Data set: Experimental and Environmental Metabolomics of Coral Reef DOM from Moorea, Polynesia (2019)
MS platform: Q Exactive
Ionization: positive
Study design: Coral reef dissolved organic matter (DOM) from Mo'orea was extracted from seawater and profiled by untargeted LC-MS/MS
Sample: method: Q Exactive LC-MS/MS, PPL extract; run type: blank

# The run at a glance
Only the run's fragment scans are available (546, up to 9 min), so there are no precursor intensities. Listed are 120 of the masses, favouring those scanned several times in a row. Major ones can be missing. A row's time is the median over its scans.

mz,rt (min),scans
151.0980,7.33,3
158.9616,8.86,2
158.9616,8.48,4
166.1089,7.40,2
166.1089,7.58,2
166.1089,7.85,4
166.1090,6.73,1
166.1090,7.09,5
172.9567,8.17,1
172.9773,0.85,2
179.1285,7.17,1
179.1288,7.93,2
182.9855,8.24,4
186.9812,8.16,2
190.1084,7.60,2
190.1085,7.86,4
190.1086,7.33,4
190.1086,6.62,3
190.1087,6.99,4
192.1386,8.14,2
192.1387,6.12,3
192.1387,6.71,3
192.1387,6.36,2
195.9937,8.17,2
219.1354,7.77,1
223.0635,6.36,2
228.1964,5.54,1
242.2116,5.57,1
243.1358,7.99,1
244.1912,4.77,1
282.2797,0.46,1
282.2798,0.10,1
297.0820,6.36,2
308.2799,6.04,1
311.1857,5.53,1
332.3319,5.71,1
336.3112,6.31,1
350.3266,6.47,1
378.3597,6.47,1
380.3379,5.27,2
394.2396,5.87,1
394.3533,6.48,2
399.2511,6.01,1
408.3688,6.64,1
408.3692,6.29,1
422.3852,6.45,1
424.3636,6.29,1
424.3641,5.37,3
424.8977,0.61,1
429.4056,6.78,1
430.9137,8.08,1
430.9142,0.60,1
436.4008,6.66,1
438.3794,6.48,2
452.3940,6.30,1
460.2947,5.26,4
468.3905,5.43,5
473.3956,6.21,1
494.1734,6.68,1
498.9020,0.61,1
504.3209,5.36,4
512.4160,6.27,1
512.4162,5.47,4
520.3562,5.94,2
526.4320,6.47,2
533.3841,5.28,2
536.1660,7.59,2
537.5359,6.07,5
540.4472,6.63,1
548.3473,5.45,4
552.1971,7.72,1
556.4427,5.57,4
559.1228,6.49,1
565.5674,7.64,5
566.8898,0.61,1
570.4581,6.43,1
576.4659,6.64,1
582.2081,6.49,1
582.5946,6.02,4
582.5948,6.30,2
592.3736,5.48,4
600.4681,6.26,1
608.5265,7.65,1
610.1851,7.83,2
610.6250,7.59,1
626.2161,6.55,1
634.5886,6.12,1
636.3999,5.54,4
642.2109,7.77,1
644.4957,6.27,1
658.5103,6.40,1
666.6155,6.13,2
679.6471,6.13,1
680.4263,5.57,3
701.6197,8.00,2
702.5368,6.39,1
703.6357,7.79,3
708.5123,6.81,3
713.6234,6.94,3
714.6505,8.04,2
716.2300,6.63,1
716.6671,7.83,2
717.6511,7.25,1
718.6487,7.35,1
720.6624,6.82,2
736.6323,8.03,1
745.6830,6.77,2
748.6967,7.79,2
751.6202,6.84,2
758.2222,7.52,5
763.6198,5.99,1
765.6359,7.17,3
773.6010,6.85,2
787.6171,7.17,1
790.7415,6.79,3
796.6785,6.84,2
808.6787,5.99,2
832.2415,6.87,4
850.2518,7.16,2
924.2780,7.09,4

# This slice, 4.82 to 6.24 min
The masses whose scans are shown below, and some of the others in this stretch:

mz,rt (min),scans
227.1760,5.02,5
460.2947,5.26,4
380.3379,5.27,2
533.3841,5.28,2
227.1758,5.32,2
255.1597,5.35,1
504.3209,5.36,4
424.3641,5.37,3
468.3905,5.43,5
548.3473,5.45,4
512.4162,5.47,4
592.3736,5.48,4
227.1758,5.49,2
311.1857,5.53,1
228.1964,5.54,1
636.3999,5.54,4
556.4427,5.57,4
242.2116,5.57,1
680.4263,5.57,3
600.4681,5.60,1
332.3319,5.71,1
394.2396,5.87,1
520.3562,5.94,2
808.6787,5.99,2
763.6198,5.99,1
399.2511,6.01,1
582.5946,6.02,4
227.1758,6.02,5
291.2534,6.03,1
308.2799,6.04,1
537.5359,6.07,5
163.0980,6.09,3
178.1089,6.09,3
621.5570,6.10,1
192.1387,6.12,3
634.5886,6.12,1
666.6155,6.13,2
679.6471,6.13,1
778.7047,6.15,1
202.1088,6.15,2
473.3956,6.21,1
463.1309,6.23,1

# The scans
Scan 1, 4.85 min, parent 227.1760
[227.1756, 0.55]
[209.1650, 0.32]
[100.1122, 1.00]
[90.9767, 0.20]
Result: Ion formula C12H23N2O2+; adduct and structure open.
Peak assignments: 227.1756: C12H23N2O2+ (precursor) | 209.1650: C12H21N2O+ (H2O lost) | 100.1122: C6H14N+

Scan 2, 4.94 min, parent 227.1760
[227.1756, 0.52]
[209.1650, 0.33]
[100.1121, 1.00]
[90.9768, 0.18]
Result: Ion formula C12H23N2O2+; adduct and structure open.
Peak assignments: 227.1756: C12H23N2O2+ (precursor) | 209.1650: C12H21N2O+ (H2O lost) | 100.1121: C6H14N+

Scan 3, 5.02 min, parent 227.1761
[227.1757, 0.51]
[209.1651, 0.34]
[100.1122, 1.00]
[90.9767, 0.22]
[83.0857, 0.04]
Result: Ion formula C12H23N2O2+; adduct and structure open.
Peak assignments: 227.1757: C12H23N2O2+ (precursor) | 209.1651: C12H21N2O+ (H2O lost) | 100.1122: C6H14N+ | 83.0857: C6H11+

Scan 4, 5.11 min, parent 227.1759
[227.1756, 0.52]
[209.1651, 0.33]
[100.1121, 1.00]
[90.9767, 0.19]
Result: Ion formula C12H23N2O2+; adduct and structure open.
Peak assignments: 227.1756: C12H23N2O2+ (precursor) | 209.1651: C12H21N2O+ (H2O lost) | 100.1121: C6H14N+

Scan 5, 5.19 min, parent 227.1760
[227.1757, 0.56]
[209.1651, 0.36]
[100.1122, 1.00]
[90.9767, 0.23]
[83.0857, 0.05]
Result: Ion formula C12H23N2O2+; adduct and structure open.
Peak assignments: 227.1757: C12H23N2O2+ (precursor) | 209.1651: C12H21N2O+ (H2O lost) | 100.1122: C6H14N+ | 83.0857: C6H11+

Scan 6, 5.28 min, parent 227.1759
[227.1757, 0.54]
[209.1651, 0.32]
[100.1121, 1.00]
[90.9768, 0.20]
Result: Ion formula C12H23N2O2+; adduct and structure open.
Peak assignments: 227.1757: C12H23N2O2+ (precursor) | 209.1651: C12H21N2O+ (H2O lost) | 100.1121: C6H14N+

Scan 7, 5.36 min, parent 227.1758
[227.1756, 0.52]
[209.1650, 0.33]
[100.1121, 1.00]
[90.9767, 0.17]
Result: Ion formula C12H23N2O2+; adduct and structure open.
Peak assignments: 227.1756: C12H23N2O2+ (precursor) | 209.1650: C12H21N2O+ (H2O lost) | 100.1121: C6H14N+

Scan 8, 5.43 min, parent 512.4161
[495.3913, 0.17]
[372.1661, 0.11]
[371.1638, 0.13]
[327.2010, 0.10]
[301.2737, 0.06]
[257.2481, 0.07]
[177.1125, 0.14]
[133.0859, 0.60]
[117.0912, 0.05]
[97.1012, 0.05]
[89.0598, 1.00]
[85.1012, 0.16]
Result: Ion formula C26H58NO8+; adduct and structure open. Likely class: Organooxygen compounds.
Peak assignments: 495.3913: C26H55O8+ (NH3 lost) | 327.2010: C14H31O8+ | 257.2481: C16H33O2+ | 177.1125: C8H17O4+ | 133.0859: C6H13O3+ | 117.0912: C6H13O2+ | 97.1012: C7H13+ | 89.0598: C4H9O2+ | 85.1012: C6H13+

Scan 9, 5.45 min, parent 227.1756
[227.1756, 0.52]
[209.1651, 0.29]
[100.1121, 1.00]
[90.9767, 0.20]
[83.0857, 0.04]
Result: Ion formula C12H23N2O2+; adduct and structure open.
Peak assignments: 227.1756: C12H23N2O2+ (precursor) | 209.1651: C12H21N2O+ (H2O lost) | 100.1121: C6H14N+ | 83.0857: C6H11+

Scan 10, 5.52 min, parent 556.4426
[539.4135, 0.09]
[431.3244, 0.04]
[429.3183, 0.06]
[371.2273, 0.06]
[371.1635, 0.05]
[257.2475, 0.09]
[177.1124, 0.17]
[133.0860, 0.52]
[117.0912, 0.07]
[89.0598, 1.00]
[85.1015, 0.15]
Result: Ion formula C28H62NO9+; adduct and structure open. Likely class: Organooxygen compounds.
Peak assignments: 539.4135: C28H59O9+ (NH3 lost) | 371.2273: C16H35O9+ | 257.2475: C16H33O2+ | 177.1124: C8H17O4+ | 133.0860: C6H13O3+ | 117.0912: C6H13O2+ | 89.0598: C4H9O2+ | 85.1015: C6H13+

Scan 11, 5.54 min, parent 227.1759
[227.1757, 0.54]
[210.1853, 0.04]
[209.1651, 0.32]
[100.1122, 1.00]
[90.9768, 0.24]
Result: Ion formula C12H23N2O2+; adduct and structure open.
Peak assignments: 227.1757: C12H23N2O2+ (precursor) | 209.1651: C12H21N2O+ (H2O lost) | 100.1122: C6H14N+

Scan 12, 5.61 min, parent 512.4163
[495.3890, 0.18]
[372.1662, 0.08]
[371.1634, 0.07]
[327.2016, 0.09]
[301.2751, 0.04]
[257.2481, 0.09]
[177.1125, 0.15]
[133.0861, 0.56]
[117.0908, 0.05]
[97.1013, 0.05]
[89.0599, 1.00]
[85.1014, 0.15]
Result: Ion formula C26H58NO8+; adduct and structure open.
Peak assignments: 495.3890: C26H55O8+ (NH3 lost) | 327.2016: C14H31O8+ | 257.2481: C16H33O2+ | 177.1125: C8H17O4+ | 133.0861: C6H13O3+ | 117.0908: C6H13O2+ | 97.1013: C7H13+ | 89.0599: C4H9O2+ | 85.1014: C6H13+

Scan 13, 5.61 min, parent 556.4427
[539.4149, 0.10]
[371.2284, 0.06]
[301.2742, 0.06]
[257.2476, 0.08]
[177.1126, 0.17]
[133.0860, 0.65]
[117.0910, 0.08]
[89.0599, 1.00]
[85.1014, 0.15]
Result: Ion formula C28H62NO9+; adduct and structure open.
Peak assignments: 539.4149: C28H59O9+ (NH3 lost) | 371.2284: C16H35O9+ | 301.2742: C18H37O3+ | 257.2476: C16H33O2+ | 177.1126: C8H17O4+ | 133.0860: C6H13O3+ | 117.0910: C6H13O2+ | 89.0599: C4H9O2+ | 85.1014: C6H13+

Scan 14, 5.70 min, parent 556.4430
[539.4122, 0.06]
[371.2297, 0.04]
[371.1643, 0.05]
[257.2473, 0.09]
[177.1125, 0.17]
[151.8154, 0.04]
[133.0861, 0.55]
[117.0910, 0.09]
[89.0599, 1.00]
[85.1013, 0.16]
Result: Ion formula C28H62NO9+; adduct and structure open.
Peak assignments: 371.2297: C16H35O9+ | 257.2473: C16H33O2+ | 177.1125: C8H17O4+ | 133.0861: C6H13O3+ | 117.0910: C6H13O2+ | 89.0599: C4H9O2+ | 85.1013: C6H13+

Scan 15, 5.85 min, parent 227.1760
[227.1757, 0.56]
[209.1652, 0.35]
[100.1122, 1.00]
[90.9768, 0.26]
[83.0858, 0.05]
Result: Ion formula C12H23N2O2+; adduct and structure open.
Peak assignments: 227.1757: C12H23N2O2+ (precursor) | 209.1652: C12H21N2O+ (H2O lost) | 100.1122: C6H14N+ | 83.0858: C6H11+

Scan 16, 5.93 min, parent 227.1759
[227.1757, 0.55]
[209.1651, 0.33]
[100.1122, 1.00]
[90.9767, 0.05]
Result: Ion formula C12H23N2O2+; adduct and structure open.
Peak assignments: 227.1757: C12H23N2O2+ (precursor) | 209.1651: C12H21N2O+ (H2O lost) | 100.1122: C6H14N+

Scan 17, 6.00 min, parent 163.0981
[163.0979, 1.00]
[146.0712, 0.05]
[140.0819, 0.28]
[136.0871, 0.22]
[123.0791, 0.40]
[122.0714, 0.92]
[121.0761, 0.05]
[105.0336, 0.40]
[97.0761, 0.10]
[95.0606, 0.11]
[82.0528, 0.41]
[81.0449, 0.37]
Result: Ion formula C8H11N4+; adduct and structure open.
Peak assignments: 163.0979: C8H11N4+ (precursor) | 146.0712: C8H8N3+ (NH3 lost) | 136.0871: C7H10N3+ (HCN lost) | 123.0791: C6H9N3+• | 122.0714: C6H8N3+ (C2H3N lost) | 121.0761: C7H9N2+ (CH2N2 lost) | 97.0761: C5H9N2+ (C3H2N2 lost) | 95.0606: C5H7N2+ (C3H4N2 lost) | 81.0449: C4H5N2+ (C4H6N2 lost)

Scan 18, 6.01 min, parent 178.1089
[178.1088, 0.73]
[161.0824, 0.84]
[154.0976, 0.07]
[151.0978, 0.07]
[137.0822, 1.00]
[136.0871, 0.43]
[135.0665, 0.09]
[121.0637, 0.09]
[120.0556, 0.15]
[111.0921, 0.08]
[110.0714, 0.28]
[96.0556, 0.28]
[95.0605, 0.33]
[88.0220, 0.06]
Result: Ion formula C8H12N5+; adduct and structure open.
Peak assignments: 178.1088: C8H12N5+ (precursor) | 161.0824: C8H9N4+ (NH3 lost) | 151.0978: C7H11N4+ (HCN lost) | 137.0822: C6H9N4+ (C2H3N lost) | 136.0871: C7H10N3+ (CH2N2 lost) | 135.0665: C6H7N4+ (C2H5N lost) | 120.0556: C6H6N3+ (C2H6N2 lost) | 111.0921: C6H11N2+ (C2HN3 lost) | 110.0714: C5H8N3+ (C3H4N2 lost) | 96.0556: C4H6N3+ (C4H6N2 lost) | 95.0605: C5H7N2+ (C3H5N3 lost)

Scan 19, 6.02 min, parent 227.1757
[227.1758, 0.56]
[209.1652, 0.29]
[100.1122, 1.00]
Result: Ion formula C12H23N2O2+; adduct and structure open.
Peak assignments: 227.1758: C12H23N2O2+ (precursor) | 209.1652: C12H21N2O+ (H2O lost) | 100.1122: C6H14N+

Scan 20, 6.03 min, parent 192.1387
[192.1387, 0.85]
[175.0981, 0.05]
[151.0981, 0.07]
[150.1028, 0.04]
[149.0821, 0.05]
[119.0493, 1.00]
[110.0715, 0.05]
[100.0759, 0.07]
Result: Ion formula C12H18NO+; adduct and structure open.
Peak assignments: 192.1387: C12H18NO+ (precursor) | 119.0493: C8H7O+ (C4H11N lost) | 100.0759: C5H10NO+ (C7H8 lost)

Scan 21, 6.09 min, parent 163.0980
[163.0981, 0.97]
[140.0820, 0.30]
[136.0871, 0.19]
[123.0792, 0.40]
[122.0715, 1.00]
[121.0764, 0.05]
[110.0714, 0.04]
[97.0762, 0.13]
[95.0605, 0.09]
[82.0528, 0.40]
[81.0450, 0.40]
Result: Ion formula C8H11N4+; adduct and structure open.
Peak assignments: 163.0981: C8H11N4+ (precursor) | 136.0871: C7H10N3+ (HCN lost) | 123.0792: C6H9N3+• | 122.0715: C6H8N3+ (C2H3N lost) | 121.0764: C7H9N2+ (CH2N2 lost) | 110.0714: C5H8N3+ (C3H3N lost) | 97.0762: C5H9N2+ (C3H2N2 lost) | 95.0605: C5H7N2+ (C3H4N2 lost) | 81.0450: C4H5N2+ (C4H6N2 lost)

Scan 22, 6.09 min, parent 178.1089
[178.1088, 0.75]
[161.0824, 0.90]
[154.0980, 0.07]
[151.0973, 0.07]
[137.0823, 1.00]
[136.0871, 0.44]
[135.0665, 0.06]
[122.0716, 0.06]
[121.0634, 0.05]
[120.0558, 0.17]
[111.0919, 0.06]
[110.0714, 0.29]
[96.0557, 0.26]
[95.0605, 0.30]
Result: Ion formula C8H12N5+; adduct and structure open.
Peak assignments: 178.1088: C8H12N5+ (precursor) | 161.0824: C8H9N4+ (NH3 lost) | 151.0973: C7H11N4+ (HCN lost) | 137.0823: C6H9N4+ (C2H3N lost) | 136.0871: C7H10N3+ (CH2N2 lost) | 135.0665: C6H7N4+ (C2H5N lost) | 122.0716: C6H8N3+ (C2H4N2 lost) | 120.0558: C6H6N3+ (C2H6N2 lost) | 111.0919: C6H11N2+ (C2HN3 lost) | 110.0714: C5H8N3+ (C3H4N2 lost) | 96.0557: C4H6N3+ (C4H6N2 lost) | 95.0605: C5H7N2+ (C3H5N3 lost)

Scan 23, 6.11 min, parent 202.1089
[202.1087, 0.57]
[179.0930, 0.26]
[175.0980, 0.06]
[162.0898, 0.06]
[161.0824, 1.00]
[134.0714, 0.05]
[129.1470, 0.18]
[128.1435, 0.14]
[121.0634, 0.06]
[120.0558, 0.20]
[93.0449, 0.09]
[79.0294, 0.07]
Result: Ion formula C10H12N5+; adduct and structure open.
Peak assignments: 202.1087: C10H12N5+ (precursor) | 175.0980: C9H11N4+ (HCN lost) | 161.0824: C8H9N4+ (C2H3N lost) | 134.0714: C7H8N3+ (C3H4N2 lost) | 120.0558: C6H6N3+ (C4H6N2 lost) | 93.0449: C5H5N2+ | 79.0294: C4H3N2+

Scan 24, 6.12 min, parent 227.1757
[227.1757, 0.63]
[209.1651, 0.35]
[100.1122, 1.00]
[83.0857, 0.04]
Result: Ion formula C12H23N2O2+; adduct and structure open.
Peak assignments: 227.1757: C12H23N2O2+ (precursor) | 209.1651: C12H21N2O+ (H2O lost) | 100.1122: C6H14N+ | 83.0857: C6H11+

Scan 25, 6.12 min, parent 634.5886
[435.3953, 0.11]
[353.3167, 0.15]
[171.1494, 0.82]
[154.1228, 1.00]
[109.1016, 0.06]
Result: Small ions: 109.1016 C8H13+. Tentative formulas, best first: C39H76N3O3+ 0.25. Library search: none.

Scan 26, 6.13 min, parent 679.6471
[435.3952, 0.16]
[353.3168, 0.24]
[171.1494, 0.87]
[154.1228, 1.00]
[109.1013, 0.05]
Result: Small ions: 154.1228 C9H16NO+, 109.1013 C8H13+. Tentative formulas, best first: C41H83N4O3+ 0.20. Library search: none.

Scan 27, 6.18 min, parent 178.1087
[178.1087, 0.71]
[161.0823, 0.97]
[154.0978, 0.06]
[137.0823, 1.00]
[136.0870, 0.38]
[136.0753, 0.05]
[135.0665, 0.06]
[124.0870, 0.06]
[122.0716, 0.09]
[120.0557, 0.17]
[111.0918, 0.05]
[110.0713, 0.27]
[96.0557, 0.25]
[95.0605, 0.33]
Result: Ion formula C8H12N5+; adduct and structure open.
Peak assignments: 178.1087: C8H12N5+ (precursor) | 161.0823: C8H9N4+ (NH3 lost) | 137.0823: C6H9N4+ (C2H3N lost) | 136.0870: C7H10N3+ (CH2N2 lost) | 135.0665: C6H7N4+ (C2H5N lost) | 124.0870: C6H10N3+ (C2H2N2 lost) | 122.0716: C6H8N3+ (C2H4N2 lost) | 120.0557: C6H6N3+ (C2H6N2 lost) | 111.0918: C6H11N2+ (C2HN3 lost) | 110.0713: C5H8N3+ (C3H4N2 lost) | 96.0557: C4H6N3+ (C4H6N2 lost) | 95.0605: C5H7N2+ (C3H5N3 lost)

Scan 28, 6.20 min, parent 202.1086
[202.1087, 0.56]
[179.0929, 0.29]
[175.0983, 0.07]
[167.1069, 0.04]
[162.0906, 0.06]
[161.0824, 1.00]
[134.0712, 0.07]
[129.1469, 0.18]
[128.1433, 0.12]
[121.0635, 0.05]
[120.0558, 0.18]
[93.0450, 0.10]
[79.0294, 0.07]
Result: Ion formula C10H12N5+; adduct and structure open.
Peak assignments: 202.1087: C10H12N5+ (precursor) | 175.0983: C9H11N4+ (HCN lost) | 161.0824: C8H9N4+ (C2H3N lost) | 134.0712: C7H8N3+ (C3H4N2 lost) | 120.0558: C6H6N3+ (C4H6N2 lost) | 93.0450: C5H5N2+ | 79.0294: C4H3N2+

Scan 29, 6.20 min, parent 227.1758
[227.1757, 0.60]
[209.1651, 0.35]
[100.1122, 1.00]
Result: Ion formula C12H23N2O2+; adduct and structure open.
Peak assignments: 227.1757: C12H23N2O2+ (precursor) | 209.1651: C12H21N2O+ (H2O lost) | 100.1122: C6H14N+

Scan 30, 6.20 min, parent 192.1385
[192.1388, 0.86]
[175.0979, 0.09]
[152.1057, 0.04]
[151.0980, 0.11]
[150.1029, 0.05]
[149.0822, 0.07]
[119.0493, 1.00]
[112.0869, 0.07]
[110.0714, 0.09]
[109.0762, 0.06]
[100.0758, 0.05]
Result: Ion formula C12H18NO+; adduct and structure open. Likely class: Benzene and substituted derivatives.
Peak assignments: 192.1388: C12H18NO+ (precursor) | 119.0493: C8H7O+ (C4H11N lost) | 100.0758: C5H10NO+ (C7H8 lost)

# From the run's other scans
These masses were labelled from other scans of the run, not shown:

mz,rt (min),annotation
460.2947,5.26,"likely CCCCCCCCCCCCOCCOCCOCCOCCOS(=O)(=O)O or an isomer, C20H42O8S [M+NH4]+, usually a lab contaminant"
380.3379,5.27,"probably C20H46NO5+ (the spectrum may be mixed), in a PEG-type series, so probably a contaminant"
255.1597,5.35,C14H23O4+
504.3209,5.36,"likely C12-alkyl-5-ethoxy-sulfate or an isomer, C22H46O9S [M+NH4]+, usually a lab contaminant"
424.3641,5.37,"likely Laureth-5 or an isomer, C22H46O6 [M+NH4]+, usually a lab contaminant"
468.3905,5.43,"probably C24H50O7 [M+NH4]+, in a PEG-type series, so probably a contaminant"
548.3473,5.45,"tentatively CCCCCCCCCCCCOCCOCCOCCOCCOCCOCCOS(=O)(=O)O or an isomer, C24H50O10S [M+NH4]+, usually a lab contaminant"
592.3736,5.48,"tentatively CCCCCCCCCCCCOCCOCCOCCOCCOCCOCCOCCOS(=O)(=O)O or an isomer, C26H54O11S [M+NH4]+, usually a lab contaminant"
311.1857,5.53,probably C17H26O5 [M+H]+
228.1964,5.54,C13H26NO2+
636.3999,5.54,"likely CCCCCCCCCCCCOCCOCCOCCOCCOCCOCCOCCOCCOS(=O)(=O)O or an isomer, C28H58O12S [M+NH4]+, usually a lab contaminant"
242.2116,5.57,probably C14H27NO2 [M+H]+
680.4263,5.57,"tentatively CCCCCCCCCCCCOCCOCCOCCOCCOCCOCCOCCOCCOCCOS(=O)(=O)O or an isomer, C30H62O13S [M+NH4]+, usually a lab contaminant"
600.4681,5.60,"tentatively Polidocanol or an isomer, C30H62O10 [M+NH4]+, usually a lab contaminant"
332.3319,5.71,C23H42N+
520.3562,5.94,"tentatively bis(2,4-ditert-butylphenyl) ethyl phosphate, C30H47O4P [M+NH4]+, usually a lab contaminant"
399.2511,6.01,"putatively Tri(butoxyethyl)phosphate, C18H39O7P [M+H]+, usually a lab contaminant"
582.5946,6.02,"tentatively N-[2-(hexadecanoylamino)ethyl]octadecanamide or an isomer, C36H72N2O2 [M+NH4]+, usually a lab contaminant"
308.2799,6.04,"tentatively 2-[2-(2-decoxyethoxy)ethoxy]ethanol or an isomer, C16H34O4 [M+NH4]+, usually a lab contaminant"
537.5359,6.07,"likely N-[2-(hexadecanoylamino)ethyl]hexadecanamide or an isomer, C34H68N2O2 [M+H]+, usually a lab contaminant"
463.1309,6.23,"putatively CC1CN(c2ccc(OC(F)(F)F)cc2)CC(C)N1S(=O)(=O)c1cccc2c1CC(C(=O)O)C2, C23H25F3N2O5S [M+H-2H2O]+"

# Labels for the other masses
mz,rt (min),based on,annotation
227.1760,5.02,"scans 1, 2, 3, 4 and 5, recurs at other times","C12H23N2O2+ (perhaps background, or a peak's tail)"
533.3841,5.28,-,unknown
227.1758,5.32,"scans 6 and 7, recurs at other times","C12H23N2O2+ (perhaps background, or a peak's tail)"
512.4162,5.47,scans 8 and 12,"C26H58NO8+, in a PEG-type series, so probably a contaminant"
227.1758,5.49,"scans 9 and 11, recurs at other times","C12H23N2O2+ (perhaps background, or a peak's tail)"
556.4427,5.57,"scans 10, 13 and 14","C28H62NO9+, in a PEG-type series, so probably a contaminant"
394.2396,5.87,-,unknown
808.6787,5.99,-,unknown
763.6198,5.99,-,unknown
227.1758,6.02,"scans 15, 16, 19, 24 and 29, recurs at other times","C12H23N2O2+ (perhaps background, or a peak's tail)"
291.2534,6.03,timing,"probably [M+H]+ of the molecule that gives 308.2799 (tentatively 2-[2-(2-decoxyethoxy)ethoxy]ethanol or an isomer), usually a lab contaminant"
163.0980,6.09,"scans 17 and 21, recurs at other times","C8H11N4+ (perhaps background, or a peak's tail)"
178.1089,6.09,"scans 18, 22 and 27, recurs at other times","C8H12N5+ (perhaps background, or a peak's tail)"
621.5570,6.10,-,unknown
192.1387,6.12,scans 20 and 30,C12H18NO+
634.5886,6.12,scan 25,unknown
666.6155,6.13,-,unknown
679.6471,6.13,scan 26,unknown
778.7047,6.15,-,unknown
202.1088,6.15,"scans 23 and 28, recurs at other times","C10H12N5+ (perhaps background, or a peak's tail)"
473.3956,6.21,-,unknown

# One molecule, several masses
- At 6.04 min, 2 masses probably come from one molecule, tentatively 2-[2-(2-decoxyethoxy)ethoxy]ethanol or an isomer (C16H34O4), usually a lab contaminant: 308.2799 [M+NH4]+ and 291.2534 [M+H]+.